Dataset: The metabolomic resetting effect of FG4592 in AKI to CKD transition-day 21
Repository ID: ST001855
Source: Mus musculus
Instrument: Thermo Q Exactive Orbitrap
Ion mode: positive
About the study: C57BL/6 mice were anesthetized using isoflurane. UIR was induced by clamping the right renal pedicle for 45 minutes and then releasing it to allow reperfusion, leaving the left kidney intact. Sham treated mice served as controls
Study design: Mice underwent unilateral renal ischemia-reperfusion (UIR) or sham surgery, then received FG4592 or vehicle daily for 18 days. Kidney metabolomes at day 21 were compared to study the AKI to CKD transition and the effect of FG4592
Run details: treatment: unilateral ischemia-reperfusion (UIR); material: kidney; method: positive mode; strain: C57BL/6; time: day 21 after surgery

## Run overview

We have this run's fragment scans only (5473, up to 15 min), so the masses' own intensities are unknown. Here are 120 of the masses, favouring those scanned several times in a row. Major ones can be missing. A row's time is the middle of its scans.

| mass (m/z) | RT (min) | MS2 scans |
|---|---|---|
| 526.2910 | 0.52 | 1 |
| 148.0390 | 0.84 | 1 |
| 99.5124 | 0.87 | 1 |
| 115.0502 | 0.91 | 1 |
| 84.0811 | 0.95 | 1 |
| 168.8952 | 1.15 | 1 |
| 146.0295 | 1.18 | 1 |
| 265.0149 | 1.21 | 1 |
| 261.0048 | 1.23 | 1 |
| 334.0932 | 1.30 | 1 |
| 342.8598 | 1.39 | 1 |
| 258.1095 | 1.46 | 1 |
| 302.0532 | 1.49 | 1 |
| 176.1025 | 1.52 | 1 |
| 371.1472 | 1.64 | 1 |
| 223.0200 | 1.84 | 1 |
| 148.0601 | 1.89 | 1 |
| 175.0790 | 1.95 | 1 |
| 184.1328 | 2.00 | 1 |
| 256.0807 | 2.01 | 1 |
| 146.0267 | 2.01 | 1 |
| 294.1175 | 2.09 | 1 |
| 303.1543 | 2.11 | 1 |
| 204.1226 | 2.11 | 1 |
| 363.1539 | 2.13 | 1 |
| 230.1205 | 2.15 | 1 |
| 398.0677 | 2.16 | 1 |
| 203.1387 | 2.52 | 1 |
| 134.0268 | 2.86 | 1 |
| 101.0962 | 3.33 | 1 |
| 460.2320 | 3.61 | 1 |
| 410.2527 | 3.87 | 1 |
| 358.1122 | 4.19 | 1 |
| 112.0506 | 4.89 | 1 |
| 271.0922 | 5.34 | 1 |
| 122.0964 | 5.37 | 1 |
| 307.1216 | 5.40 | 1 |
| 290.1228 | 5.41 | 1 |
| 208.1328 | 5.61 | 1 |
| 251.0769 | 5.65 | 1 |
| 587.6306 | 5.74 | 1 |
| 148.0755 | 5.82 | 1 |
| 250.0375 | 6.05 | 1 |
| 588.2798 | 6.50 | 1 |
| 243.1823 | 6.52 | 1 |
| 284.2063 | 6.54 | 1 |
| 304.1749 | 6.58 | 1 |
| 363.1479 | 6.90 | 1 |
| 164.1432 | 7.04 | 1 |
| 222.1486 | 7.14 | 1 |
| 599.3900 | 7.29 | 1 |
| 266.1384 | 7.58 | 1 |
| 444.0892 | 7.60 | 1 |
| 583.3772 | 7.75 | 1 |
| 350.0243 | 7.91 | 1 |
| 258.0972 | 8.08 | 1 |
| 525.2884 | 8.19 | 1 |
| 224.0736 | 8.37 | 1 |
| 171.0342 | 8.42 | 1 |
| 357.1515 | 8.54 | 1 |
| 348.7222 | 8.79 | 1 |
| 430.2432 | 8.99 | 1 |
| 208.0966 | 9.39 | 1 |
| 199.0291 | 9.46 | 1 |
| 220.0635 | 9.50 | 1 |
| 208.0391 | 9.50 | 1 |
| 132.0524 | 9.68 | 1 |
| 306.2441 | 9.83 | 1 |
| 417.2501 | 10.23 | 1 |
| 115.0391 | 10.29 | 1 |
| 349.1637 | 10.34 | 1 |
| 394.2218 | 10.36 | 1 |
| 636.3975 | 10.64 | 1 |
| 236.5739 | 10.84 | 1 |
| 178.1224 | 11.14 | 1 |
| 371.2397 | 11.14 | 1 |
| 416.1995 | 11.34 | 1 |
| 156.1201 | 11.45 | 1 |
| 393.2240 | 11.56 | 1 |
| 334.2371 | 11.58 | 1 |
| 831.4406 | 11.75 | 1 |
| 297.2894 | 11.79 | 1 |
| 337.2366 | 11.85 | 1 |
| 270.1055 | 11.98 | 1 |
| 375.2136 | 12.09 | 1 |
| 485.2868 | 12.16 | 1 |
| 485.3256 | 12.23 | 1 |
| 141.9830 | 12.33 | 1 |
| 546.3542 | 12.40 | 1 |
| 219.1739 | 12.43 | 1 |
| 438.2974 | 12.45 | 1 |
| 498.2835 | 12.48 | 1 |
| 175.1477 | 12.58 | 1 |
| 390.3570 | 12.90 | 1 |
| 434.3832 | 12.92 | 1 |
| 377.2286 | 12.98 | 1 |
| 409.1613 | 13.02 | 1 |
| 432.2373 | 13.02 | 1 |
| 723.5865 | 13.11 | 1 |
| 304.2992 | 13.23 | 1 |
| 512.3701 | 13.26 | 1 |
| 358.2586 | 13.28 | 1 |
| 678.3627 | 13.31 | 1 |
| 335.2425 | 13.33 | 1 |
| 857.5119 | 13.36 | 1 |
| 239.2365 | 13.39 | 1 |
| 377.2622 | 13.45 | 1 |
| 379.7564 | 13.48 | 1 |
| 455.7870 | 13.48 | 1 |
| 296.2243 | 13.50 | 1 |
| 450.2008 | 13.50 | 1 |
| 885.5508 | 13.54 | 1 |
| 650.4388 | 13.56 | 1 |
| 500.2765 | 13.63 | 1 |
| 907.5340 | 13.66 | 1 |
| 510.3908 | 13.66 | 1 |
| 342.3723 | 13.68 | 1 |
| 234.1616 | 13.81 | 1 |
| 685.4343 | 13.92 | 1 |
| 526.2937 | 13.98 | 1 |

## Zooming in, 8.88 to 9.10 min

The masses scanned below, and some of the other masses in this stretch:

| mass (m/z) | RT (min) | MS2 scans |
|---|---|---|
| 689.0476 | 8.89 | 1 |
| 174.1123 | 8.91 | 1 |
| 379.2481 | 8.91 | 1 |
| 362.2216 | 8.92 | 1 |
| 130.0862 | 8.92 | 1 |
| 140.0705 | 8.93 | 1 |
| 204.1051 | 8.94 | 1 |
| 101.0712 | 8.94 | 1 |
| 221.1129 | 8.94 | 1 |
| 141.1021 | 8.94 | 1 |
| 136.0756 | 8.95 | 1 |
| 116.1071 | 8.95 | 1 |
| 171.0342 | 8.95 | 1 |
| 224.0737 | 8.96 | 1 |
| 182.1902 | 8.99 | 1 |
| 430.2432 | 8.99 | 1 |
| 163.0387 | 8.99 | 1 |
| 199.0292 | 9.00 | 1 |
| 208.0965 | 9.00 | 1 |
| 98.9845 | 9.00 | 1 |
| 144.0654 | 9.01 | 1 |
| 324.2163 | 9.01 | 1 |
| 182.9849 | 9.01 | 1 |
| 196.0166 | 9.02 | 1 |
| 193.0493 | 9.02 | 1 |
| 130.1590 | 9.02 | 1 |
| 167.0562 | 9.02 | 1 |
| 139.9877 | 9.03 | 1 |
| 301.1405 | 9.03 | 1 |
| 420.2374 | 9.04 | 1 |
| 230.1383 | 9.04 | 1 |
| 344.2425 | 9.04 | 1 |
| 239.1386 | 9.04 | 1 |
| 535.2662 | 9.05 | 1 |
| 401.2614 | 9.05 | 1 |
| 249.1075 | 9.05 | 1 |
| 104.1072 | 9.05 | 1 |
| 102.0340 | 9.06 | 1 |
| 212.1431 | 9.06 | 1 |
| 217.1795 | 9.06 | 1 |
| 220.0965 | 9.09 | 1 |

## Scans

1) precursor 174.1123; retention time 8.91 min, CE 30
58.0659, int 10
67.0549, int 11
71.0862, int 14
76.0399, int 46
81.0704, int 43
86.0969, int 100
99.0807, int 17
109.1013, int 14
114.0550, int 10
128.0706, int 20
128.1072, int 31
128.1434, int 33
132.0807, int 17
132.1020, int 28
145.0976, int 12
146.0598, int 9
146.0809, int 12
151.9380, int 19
Likely formula C8H15NO3 ([M+H]+, ion C8H16NO3+). Class: Carboxylic acids and derivatives.
Peak formulas, by exact mass:
  58.0659 C3H8N+
  67.0549 C5H7+
  71.0862 C5H11+
  76.0399 C2H6NO2+ (C6H10O lost)
  81.0704 C6H9+ (C2H7NO3 lost)
  86.0969 C5H12N+ (C3H4O3 lost)
  99.0807 C6H11O+ (C2H5NO2 lost)
  114.0550 C5H8NO2+ (C3H8O lost)
  128.0706 C6H10NO2+ (C2H6O lost)
  128.1072 C7H14NO+ (CH2O2 lost)
  132.1020 C6H14NO2+ (C2H2O lost)
  146.0809 C6H12NO3+ (C2H4 lost)

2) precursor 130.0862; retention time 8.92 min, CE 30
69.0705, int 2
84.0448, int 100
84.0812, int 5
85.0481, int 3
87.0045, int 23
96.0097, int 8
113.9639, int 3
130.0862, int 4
Composition C6H12NO2+; not identified further.
Peak formulas, by exact mass:
  84.0448 C4H6NO+ (C2H6O lost)
  84.0812 C5H10N+ (CH2O2 lost)
  130.0862 C6H12NO2+ precursor

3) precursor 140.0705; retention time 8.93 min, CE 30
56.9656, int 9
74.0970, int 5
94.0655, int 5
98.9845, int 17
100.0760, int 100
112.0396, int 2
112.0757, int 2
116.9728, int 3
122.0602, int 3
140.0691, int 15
Composition C7H10NO2+; not identified further.
Peak formulas, by exact mass:
  94.0655 C6H8N+ (CH2O2 lost)

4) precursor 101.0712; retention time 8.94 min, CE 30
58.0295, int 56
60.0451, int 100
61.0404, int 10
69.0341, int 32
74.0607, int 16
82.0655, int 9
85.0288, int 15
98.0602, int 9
Composition C4H9N2O+; not identified further.
Peak formulas, by exact mass:
  58.0295 C2H4NO+ (C2H5N lost)
  60.0451 C2H6NO+ (C2H3N lost)
  74.0607 C3H8NO+ (HCN lost)

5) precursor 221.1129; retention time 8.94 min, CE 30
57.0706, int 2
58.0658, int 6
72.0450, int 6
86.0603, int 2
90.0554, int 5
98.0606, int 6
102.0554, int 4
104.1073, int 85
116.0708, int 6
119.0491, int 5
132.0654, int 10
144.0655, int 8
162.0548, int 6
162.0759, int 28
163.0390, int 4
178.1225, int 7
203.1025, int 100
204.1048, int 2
Likely formula C8H16N2O5 ([M+H]+, ion C8H17N2O5+).
Peak formulas, by exact mass:
  58.0658 C3H8N+
  72.0450 C3H6NO+
  90.0554 C3H8NO2+
  98.0606 C5H8NO+
  104.1073 C5H14NO+
  116.0708 C5H10NO2+
  132.0654 C5H10NO3+ (C3H7NO2 lost)
  144.0655 C6H10NO3+ (C2H7NO2 lost)
  162.0759 C6H12NO4+ (C2H5NO lost)
  203.1025 C8H15N2O4+ (H2O lost)
Possible structures for C8H16N2O5 [M+H]+ (probability):
  5-amino-2-(2,3-dihydroxypropylamino)-5-oxopentanoic acid, NC(=O)CCC(NCC(O)CO)C(=O)O (8%)
  CC(NC(CCC(N)=O)C(=O)O)C(O)O (6%)
  other (86%)

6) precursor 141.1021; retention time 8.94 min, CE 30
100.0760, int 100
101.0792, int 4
Composition C7H13N2O+; not identified further.
Peak formulas, by exact mass:
  100.0760 C5H10NO+ (C2H3N lost)

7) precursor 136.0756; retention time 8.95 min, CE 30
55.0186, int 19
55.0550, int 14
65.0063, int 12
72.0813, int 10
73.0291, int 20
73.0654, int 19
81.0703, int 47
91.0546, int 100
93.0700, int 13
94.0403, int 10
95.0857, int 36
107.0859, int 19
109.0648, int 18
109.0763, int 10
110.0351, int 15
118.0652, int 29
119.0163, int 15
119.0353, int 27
Composition C8H10NO+; not identified further.
Peak formulas, by exact mass:
  55.0186 C3H3O+ (C5H7N lost)
  55.0550 C4H7+ (C4H3NO lost)
  81.0703 C6H9+ (C2HNO lost)
  91.0546 C7H7+ (CH3NO lost)
  93.0700 C7H9+ (HNCO lost)
  109.0648 C7H9O+ (HCN lost)
  118.0652 C8H8N+ (H2O lost)

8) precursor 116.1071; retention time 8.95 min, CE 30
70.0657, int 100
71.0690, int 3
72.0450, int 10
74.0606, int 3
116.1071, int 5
Composition C6H14NO+; not identified further.
Peak formulas, by exact mass:
  70.0657 C4H8N+ (C2H6O lost)
  72.0450 C3H6NO+ (C3H8 lost)
  116.1071 C6H14NO+ precursor

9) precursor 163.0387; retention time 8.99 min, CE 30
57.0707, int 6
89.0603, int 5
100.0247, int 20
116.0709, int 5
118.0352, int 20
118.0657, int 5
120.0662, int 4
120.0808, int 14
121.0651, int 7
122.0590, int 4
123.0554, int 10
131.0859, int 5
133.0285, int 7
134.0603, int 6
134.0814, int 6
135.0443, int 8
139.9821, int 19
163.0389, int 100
Losses from the precursor: CO to 135.0443, CH2O to 133.0285. Low-mass fragments fit 116.0709 C5H10NO2+, 89.0603 C4H9O2+. Formula: undetermined. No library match. The spectrum may be mixed.

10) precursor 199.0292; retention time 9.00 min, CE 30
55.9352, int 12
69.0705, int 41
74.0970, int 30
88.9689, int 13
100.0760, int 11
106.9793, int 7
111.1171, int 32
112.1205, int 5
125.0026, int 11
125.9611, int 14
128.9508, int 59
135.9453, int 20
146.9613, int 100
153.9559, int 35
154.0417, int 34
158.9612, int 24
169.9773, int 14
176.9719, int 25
Probably not a sample metabolite as such: iron adduct ion, FeC7H13NO2+. The spectrum may be mixed.

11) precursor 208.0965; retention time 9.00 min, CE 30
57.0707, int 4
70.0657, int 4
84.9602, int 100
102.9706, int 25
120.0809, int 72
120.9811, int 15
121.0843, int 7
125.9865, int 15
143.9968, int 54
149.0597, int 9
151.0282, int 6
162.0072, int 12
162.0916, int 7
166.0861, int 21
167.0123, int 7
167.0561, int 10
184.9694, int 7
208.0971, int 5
[M+H]+ of C11H13NO3: N-acetylphenylalanine, CC(=O)NC(Cc1ccccc1)C(=O)O. Some main peaks are unassigned, so the spectrum may be mixed. The spectrum may be mixed.

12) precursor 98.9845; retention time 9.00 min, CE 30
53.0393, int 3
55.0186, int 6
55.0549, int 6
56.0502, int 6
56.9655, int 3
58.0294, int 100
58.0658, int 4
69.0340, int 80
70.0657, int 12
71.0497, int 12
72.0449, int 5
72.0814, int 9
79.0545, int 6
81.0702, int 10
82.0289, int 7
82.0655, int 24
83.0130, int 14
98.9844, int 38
Formula: undetermined. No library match. The spectrum may be mixed.

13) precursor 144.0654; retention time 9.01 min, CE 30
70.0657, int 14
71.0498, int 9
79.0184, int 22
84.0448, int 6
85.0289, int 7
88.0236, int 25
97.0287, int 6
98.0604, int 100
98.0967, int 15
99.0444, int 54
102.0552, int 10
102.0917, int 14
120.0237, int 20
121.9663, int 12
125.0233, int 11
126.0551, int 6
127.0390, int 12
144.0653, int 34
Composition C6H10NO3+; not identified further.
Peak formulas, by exact mass:
  70.0657 C4H8N+ (C2H2O3 lost)
  71.0498 C4H7O+ (C2H3NO2 lost)
  79.0184 C5H3O+
  84.0448 C4H6NO+ (C2H4O2 lost)
  85.0289 C4H5O2+ (C2H5NO lost)
  97.0287 C5H5O2+ (CH5NO lost)
  98.0604 C5H8NO+ (CH2O2 lost)
  99.0444 C5H7O2+ (CH3NO lost)
  102.0552 C4H8NO2+ (C2H2O lost)
  126.0551 C6H8NO2+ (H2O lost)
  127.0390 C6H7O3+ (NH3 lost)
  144.0653 C6H10NO3+ precursor

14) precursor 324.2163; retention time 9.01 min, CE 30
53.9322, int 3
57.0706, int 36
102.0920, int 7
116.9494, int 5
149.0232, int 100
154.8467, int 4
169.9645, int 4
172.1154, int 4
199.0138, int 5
Composition C18H30NO4+; not identified further.
Peak formulas, by exact mass:
  57.0706 C4H9+
  149.0232 C8H5O3+
Possible structures for C18H26O4 [M+NH4]+ (probability):
  Dipentyl phthalate, CCCCCOC(=O)c1ccccc1C(=O)OCCCCC (17%)
  CC(C)CCCOC(=O)c1ccccc1C(=O)OCC(C)C (10%)
  Monoisodecyl phthalate, CC(C)CCCCCCCOC(=O)c1ccccc1C(=O)O (7%)
  1-O-hexyl 2-O-(2-methylpropyl) benzene-1,2-dicarboxylate, CCCCCCOC(=O)c1ccccc1C(=O)OCC(C)C (5%)
  Diisopentyl phthalate, CC(C)CCOC(=O)c1ccccc1C(=O)OCCC(C)C (5%)
  other (56%)

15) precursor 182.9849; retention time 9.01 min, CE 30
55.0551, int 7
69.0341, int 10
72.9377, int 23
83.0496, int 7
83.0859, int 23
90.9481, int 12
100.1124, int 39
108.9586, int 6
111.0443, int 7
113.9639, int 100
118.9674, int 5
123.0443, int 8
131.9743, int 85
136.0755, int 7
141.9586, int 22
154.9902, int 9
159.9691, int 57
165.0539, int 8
Formula: undetermined. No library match. The spectrum may be mixed.

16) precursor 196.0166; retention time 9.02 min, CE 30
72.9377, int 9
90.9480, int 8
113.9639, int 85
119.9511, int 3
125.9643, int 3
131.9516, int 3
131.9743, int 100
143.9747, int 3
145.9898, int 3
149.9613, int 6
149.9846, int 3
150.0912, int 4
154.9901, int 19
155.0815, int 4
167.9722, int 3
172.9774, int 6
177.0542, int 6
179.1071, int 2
Reads as inorganic or metal-containing ion.

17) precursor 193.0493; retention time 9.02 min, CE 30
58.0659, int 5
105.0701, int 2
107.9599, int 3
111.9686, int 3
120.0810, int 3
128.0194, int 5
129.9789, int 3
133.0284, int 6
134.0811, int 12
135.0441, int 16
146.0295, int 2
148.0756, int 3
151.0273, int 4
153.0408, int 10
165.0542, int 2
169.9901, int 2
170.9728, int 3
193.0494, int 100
Losses from the precursor: CO to 165.0542, C2H4O2 to 133.0284. Low-mass fragments fit 105.0701 C8H9+. Formula: undetermined. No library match.

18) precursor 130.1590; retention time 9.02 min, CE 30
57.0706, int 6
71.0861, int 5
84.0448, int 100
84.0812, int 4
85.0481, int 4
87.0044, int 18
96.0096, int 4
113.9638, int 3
Composition C8H20N+; not identified further. Some main peaks are unassigned, so the spectrum may be mixed. The spectrum may be mixed.

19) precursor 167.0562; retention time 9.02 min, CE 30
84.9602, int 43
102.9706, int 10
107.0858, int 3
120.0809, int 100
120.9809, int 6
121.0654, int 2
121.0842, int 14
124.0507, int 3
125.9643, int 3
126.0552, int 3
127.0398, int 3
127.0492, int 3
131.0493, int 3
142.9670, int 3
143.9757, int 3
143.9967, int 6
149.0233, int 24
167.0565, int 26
Tentative composition C6H7N4O2+. This spectrum alone may not be enough to confirm it. Some main peaks are unassigned, so the spectrum may be mixed. The spectrum may be mixed.

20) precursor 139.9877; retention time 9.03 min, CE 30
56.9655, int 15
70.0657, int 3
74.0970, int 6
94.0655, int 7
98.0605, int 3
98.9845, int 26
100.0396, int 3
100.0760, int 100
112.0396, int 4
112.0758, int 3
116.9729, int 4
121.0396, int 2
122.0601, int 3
Formula: undetermined. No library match. The spectrum may be mixed.

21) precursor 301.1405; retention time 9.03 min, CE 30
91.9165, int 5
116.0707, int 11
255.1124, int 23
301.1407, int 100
Composition C16H22NaO4+; not identified further. A better scan would help confirm this.

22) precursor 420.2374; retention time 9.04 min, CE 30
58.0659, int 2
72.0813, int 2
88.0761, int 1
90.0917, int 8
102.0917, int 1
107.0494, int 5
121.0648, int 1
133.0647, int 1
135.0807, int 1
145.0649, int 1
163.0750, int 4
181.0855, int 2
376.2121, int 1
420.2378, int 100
Likely formula C23H34NO6 ([M]+, ion C23H34NO6+).
Peak formulas, by exact mass:
  58.0659 C3H8N+
  72.0813 C4H10N+
  88.0761 C4H10NO+
  90.0917 C4H12NO+
  102.0917 C5H12NO+
  107.0494 C7H7O+
  121.0648 C8H9O+
  133.0647 C9H9O+
  135.0807 C9H11O+
  145.0649 C10H9O+
  163.0750 C10H11O2+
  181.0855 C10H13O3+
  376.2121 C21H30NO5+ (C2H4O lost)
  420.2378 C23H34NO6+ precursor
Possible structures for C23H34NO6 [M]+ (probability):
  C[N+](C)(CCO)CC(O)COc1ccc(Cc2ccc(OCC(O)CO)cc2)cc1 (in silico) (13%)
  other (87%)

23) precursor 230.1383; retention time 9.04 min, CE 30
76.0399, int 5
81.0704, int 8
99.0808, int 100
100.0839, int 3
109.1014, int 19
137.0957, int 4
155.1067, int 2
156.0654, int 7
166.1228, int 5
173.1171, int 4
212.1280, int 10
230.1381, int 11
Composition C11H20NO4+; not identified further.
Peak formulas, by exact mass:
  76.0399 C2H6NO2+
  81.0704 C6H9+
  99.0808 C6H11O+
  109.1014 C8H13+
  156.0654 C7H10NO3+ (C4H10O lost)
  166.1228 C10H16NO+ (CH2O2 + H2O lost)
  173.1171 C9H17O3+ (C2H3NO lost)
  212.1280 C11H18NO3+ (H2O lost)
  230.1381 C11H20NO4+ precursor

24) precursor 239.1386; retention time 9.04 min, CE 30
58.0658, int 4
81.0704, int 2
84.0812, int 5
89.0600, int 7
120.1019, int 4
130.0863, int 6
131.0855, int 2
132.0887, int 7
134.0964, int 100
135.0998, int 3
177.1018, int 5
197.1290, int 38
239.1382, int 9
Tentative composition C12H19N2O3+.
Peak formulas, by exact mass:
  58.0658 C3H8N+
  84.0812 C5H10N+
  120.1019 C5H14NO2+
  130.0863 C6H12NO2+
  134.0964 C9H12N+
  177.1018 C10H13N2O+ (C2H6O2 lost)
  197.1290 C10H17N2O2+ (C2H2O lost)
  239.1382 C12H19N2O3+ precursor
Possible structures for C12H18N2O3 [M+H]+ (probability):
  CC(=O)NC(CCCCn1cccc1)C(=O)O (in silico) (17%)
  other (83%)

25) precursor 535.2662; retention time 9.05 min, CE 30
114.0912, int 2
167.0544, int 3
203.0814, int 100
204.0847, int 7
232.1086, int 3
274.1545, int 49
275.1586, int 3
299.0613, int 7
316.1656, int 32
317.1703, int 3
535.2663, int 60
Likely Otaplimastat, CC(=O)N(CCCCNCCCn1c(=O)[nH]c2ccccc2c1=O)CCCn1c(=O)[nH]c2ccccc2c1=O (C28H34N6O5, [M+H]+). Class: Diazanaphthalenes.
Peak formulas, by exact mass:
  203.0814 C11H11N2O2+ from *CCCn1c(=O)[nH]c2ccccc2c1=O
  274.1545 C13H18N6O+•
  316.1656 C17H22N3O3+ from *CCCCN(CCCn1c(=O)[nH]c2ccccc2c1=O)C(C)=O
  535.2663 C28H35N6O5+ precursor
Possible structures for C28H34N6O5 [M+H]+ (probability):
  Otaplimastat, CC(=O)N(CCCCNCCCn1c(=O)[nH]c2ccccc2c1=O)CCCn1c(=O)[nH]c2ccccc2c1=O (77%)
  other (23%)

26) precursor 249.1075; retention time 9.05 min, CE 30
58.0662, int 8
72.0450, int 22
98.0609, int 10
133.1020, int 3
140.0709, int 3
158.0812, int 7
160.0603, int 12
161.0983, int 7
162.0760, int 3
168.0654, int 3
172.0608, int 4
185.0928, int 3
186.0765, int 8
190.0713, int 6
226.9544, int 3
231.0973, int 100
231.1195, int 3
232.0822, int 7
Likely formula C9H16N2O6 ([M+H]+, ion C9H17N2O6+).
Peak formulas, by exact mass:
  58.0662 C3H8N+
  72.0450 C3H6NO+
  98.0609 C5H8NO+
  158.0812 C7H12NO3+ (C2H5NO3 lost)
  160.0603 C6H10NO4+ (C3H7NO2 lost)
  186.0765 C8H12NO4+ (CH5NO2 lost)
  190.0713 C7H12NO5+ (C2H5NO lost)
  231.0973 C9H15N2O5+ (H2O lost)
  232.0822 C9H14NO6+ (NH3 lost)

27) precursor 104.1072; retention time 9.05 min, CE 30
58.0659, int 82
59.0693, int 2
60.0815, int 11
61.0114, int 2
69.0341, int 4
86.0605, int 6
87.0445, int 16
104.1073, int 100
[M]+ of C5H14NO: Choline, C[N+](C)(C)CCO. A better scan would help confirm this. The spectrum may be mixed.
Peak formulas, by exact mass:
  58.0659 C3H8N+ dimethyliminium
  60.0815 C3H10N+ protonated trimethylamine
  104.1073 C5H14NO+ precursor
Possible structures for C5H14NO [M]+ (probability):
  Choline, C[N+](C)(C)CCO (91%)
  other (9%)

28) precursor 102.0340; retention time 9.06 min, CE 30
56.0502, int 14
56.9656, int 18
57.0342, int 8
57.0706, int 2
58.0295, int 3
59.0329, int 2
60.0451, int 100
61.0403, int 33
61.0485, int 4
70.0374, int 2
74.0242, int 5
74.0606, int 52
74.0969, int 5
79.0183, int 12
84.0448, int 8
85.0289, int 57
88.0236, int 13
Tentative composition C7H4N+. This ion alone may not settle the call. The spectrum may be mixed.

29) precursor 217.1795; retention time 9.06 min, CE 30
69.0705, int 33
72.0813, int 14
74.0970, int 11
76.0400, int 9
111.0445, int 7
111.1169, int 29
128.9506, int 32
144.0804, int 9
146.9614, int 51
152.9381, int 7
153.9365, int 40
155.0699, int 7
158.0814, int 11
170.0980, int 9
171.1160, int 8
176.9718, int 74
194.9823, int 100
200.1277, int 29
Likely formula C12H24O3 ([M+H]+, ion C12H25O3+). Some main peaks are unassigned, so the spectrum may be mixed.

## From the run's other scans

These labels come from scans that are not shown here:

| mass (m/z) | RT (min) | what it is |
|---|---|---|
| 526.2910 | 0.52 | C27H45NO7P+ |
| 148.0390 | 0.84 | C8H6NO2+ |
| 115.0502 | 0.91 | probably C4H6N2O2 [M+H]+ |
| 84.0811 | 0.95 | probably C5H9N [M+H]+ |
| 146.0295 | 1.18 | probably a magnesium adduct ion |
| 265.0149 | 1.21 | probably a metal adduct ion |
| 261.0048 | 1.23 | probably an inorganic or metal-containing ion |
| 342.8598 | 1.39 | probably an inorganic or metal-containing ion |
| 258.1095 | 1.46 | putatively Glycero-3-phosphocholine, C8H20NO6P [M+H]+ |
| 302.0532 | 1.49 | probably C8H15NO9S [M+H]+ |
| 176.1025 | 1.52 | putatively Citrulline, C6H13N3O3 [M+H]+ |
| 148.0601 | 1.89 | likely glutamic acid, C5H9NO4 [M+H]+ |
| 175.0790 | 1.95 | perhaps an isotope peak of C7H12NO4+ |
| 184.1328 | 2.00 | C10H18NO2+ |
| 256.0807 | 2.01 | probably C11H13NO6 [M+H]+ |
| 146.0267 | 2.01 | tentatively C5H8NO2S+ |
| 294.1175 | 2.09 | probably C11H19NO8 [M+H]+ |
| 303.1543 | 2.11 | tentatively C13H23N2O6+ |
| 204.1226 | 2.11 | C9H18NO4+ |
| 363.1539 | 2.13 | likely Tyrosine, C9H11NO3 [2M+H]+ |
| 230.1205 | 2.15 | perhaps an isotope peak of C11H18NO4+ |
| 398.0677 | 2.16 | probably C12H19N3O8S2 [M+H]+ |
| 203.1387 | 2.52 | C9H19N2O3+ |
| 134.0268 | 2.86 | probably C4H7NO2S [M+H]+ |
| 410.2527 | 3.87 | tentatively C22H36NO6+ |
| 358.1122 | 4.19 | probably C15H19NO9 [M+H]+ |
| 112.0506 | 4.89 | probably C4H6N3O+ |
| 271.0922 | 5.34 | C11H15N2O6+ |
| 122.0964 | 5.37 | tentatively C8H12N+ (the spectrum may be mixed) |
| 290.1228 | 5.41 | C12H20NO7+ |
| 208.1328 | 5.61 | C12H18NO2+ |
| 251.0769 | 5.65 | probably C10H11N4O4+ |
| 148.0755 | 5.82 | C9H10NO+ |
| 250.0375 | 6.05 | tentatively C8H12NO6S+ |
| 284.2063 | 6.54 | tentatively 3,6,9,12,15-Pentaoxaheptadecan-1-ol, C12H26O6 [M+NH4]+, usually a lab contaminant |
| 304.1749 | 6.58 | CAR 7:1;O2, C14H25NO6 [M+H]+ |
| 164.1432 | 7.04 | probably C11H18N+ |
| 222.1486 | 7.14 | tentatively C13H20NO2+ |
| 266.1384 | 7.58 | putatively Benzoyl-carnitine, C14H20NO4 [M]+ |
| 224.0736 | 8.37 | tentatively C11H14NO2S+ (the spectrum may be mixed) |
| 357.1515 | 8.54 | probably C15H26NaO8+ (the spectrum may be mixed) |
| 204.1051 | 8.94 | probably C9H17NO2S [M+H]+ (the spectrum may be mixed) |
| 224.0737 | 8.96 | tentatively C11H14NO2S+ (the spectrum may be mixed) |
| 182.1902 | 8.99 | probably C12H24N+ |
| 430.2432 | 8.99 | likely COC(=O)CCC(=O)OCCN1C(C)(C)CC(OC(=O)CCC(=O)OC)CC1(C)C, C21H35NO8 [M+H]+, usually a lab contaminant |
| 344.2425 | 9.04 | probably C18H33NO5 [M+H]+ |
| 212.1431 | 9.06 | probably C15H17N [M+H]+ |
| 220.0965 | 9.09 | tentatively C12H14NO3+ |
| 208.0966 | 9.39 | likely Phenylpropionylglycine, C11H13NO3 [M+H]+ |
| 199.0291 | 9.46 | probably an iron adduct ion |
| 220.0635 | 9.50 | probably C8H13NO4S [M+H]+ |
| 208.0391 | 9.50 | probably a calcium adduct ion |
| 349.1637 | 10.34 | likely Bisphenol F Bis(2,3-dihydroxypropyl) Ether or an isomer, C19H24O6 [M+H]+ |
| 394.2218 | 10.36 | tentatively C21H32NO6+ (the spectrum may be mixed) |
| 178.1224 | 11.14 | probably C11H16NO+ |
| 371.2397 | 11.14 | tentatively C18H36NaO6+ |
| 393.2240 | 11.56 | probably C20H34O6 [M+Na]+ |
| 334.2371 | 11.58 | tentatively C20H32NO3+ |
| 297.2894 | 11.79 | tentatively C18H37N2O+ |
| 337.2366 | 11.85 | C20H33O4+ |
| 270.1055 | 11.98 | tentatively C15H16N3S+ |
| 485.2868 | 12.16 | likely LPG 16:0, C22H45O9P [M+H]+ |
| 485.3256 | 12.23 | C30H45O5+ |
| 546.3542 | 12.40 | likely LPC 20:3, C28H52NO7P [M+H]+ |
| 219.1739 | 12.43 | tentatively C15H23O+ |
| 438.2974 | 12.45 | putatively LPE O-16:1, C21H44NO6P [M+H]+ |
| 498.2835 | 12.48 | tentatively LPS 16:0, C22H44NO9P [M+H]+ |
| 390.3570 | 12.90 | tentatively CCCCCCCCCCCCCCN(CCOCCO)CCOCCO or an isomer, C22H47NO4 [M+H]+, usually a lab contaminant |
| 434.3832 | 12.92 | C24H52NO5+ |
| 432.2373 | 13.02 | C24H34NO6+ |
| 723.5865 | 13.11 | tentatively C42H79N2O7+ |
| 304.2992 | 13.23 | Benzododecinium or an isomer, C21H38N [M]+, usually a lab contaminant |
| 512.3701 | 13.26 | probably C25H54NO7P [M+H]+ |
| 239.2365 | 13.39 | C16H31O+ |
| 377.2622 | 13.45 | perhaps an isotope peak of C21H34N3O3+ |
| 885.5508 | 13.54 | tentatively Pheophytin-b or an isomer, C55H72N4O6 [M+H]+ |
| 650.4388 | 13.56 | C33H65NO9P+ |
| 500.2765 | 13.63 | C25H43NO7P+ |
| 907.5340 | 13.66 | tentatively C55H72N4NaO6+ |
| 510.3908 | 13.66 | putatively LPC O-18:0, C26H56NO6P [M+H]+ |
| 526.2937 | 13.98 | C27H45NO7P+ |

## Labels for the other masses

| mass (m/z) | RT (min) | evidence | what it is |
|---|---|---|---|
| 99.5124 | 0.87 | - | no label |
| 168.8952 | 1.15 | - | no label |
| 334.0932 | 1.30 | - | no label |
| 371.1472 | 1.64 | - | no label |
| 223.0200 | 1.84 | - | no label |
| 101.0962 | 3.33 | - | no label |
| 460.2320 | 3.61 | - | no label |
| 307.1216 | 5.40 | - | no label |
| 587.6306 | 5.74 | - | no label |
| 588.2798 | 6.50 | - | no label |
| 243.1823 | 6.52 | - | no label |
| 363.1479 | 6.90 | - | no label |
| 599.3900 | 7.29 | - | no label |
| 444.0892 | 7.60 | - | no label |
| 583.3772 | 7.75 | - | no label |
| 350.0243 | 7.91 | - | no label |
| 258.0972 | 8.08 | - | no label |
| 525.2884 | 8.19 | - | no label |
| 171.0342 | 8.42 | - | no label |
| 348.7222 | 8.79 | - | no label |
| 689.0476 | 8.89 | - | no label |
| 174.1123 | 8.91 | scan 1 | probably C8H15NO3 [M+H]+ |
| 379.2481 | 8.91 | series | likely a PEG-type polymer or detergent, in a series 44.026 Da apart in neutral mass |
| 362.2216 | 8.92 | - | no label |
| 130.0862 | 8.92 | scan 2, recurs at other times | C6H12NO2+ (perhaps background, or a peak's tail) |
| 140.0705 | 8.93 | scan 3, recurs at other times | C7H10NO2+ (perhaps background, or a peak's tail) |
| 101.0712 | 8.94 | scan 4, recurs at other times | C4H9N2O+ (perhaps background, or a peak's tail) |
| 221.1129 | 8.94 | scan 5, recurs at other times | probably C8H16N2O5 [M+H]+ (perhaps background, or a peak's tail) |
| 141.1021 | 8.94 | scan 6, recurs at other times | C7H13N2O+ (perhaps background, or a peak's tail) |
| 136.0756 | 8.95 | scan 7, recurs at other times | C8H10NO+ (perhaps background, or a peak's tail) |
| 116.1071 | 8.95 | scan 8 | C6H14NO+ |
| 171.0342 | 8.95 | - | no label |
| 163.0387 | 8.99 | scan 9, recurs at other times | no label (perhaps background, or a peak's tail) |
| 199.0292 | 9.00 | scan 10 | probably an iron adduct ion |
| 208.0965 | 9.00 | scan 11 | likely N-acetylphenylalanine, C11H13NO3 [M+H]+ (the spectrum may be mixed) |
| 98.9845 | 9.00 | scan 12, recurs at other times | no label (perhaps background, or a peak's tail) |
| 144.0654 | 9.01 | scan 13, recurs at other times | C6H10NO3+ (perhaps background, or a peak's tail) |
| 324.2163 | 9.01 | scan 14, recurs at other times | C18H30NO4+ (perhaps background, or a peak's tail) |
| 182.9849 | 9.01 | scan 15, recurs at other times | no label (perhaps background, or a peak's tail) |
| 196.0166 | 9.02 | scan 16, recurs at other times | probably an inorganic or metal-containing ion (perhaps background, or a peak's tail) |
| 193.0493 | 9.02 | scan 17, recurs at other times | no label (perhaps background, or a peak's tail) |
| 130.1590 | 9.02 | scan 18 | probably C8H20N+ (the spectrum may be mixed), in a PEG-type series, so probably a contaminant |
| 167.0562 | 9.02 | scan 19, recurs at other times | tentatively C6H7N4O2+ (the spectrum may be mixed) (perhaps background, or a peak's tail) |
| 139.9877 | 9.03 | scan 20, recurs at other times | no label (perhaps background, or a peak's tail) |
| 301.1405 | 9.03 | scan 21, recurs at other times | probably C16H22NaO4+ (perhaps background, or a peak's tail) |
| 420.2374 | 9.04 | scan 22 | probably C23H34NO6 [M]+ |
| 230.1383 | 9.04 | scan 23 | C11H20NO4+ |
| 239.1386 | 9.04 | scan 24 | tentatively C12H19N2O3+ |
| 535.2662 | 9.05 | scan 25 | likely Otaplimastat, C28H34N6O5 [M+H]+ |
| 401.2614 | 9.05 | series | likely a PEG-type polymer or detergent, in a series 44.026 Da apart in neutral mass |
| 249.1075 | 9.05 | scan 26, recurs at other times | probably C9H16N2O6 [M+H]+ (perhaps background, or a peak's tail) |
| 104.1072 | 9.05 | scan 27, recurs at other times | likely Choline, C5H14NO [M]+ (the spectrum may be mixed) (perhaps background, or a peak's tail) |
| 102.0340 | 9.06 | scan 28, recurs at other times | tentatively C7H4N+ (the spectrum may be mixed) (perhaps background, or a peak's tail) |
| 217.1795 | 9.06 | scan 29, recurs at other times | probably C12H24O3 [M+H]+ (the spectrum may be mixed) (perhaps background, or a peak's tail) |
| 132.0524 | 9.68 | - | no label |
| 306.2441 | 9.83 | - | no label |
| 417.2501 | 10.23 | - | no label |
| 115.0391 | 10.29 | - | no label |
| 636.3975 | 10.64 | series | likely a PEG-type polymer or detergent, in a series 44.026 Da apart in neutral mass |
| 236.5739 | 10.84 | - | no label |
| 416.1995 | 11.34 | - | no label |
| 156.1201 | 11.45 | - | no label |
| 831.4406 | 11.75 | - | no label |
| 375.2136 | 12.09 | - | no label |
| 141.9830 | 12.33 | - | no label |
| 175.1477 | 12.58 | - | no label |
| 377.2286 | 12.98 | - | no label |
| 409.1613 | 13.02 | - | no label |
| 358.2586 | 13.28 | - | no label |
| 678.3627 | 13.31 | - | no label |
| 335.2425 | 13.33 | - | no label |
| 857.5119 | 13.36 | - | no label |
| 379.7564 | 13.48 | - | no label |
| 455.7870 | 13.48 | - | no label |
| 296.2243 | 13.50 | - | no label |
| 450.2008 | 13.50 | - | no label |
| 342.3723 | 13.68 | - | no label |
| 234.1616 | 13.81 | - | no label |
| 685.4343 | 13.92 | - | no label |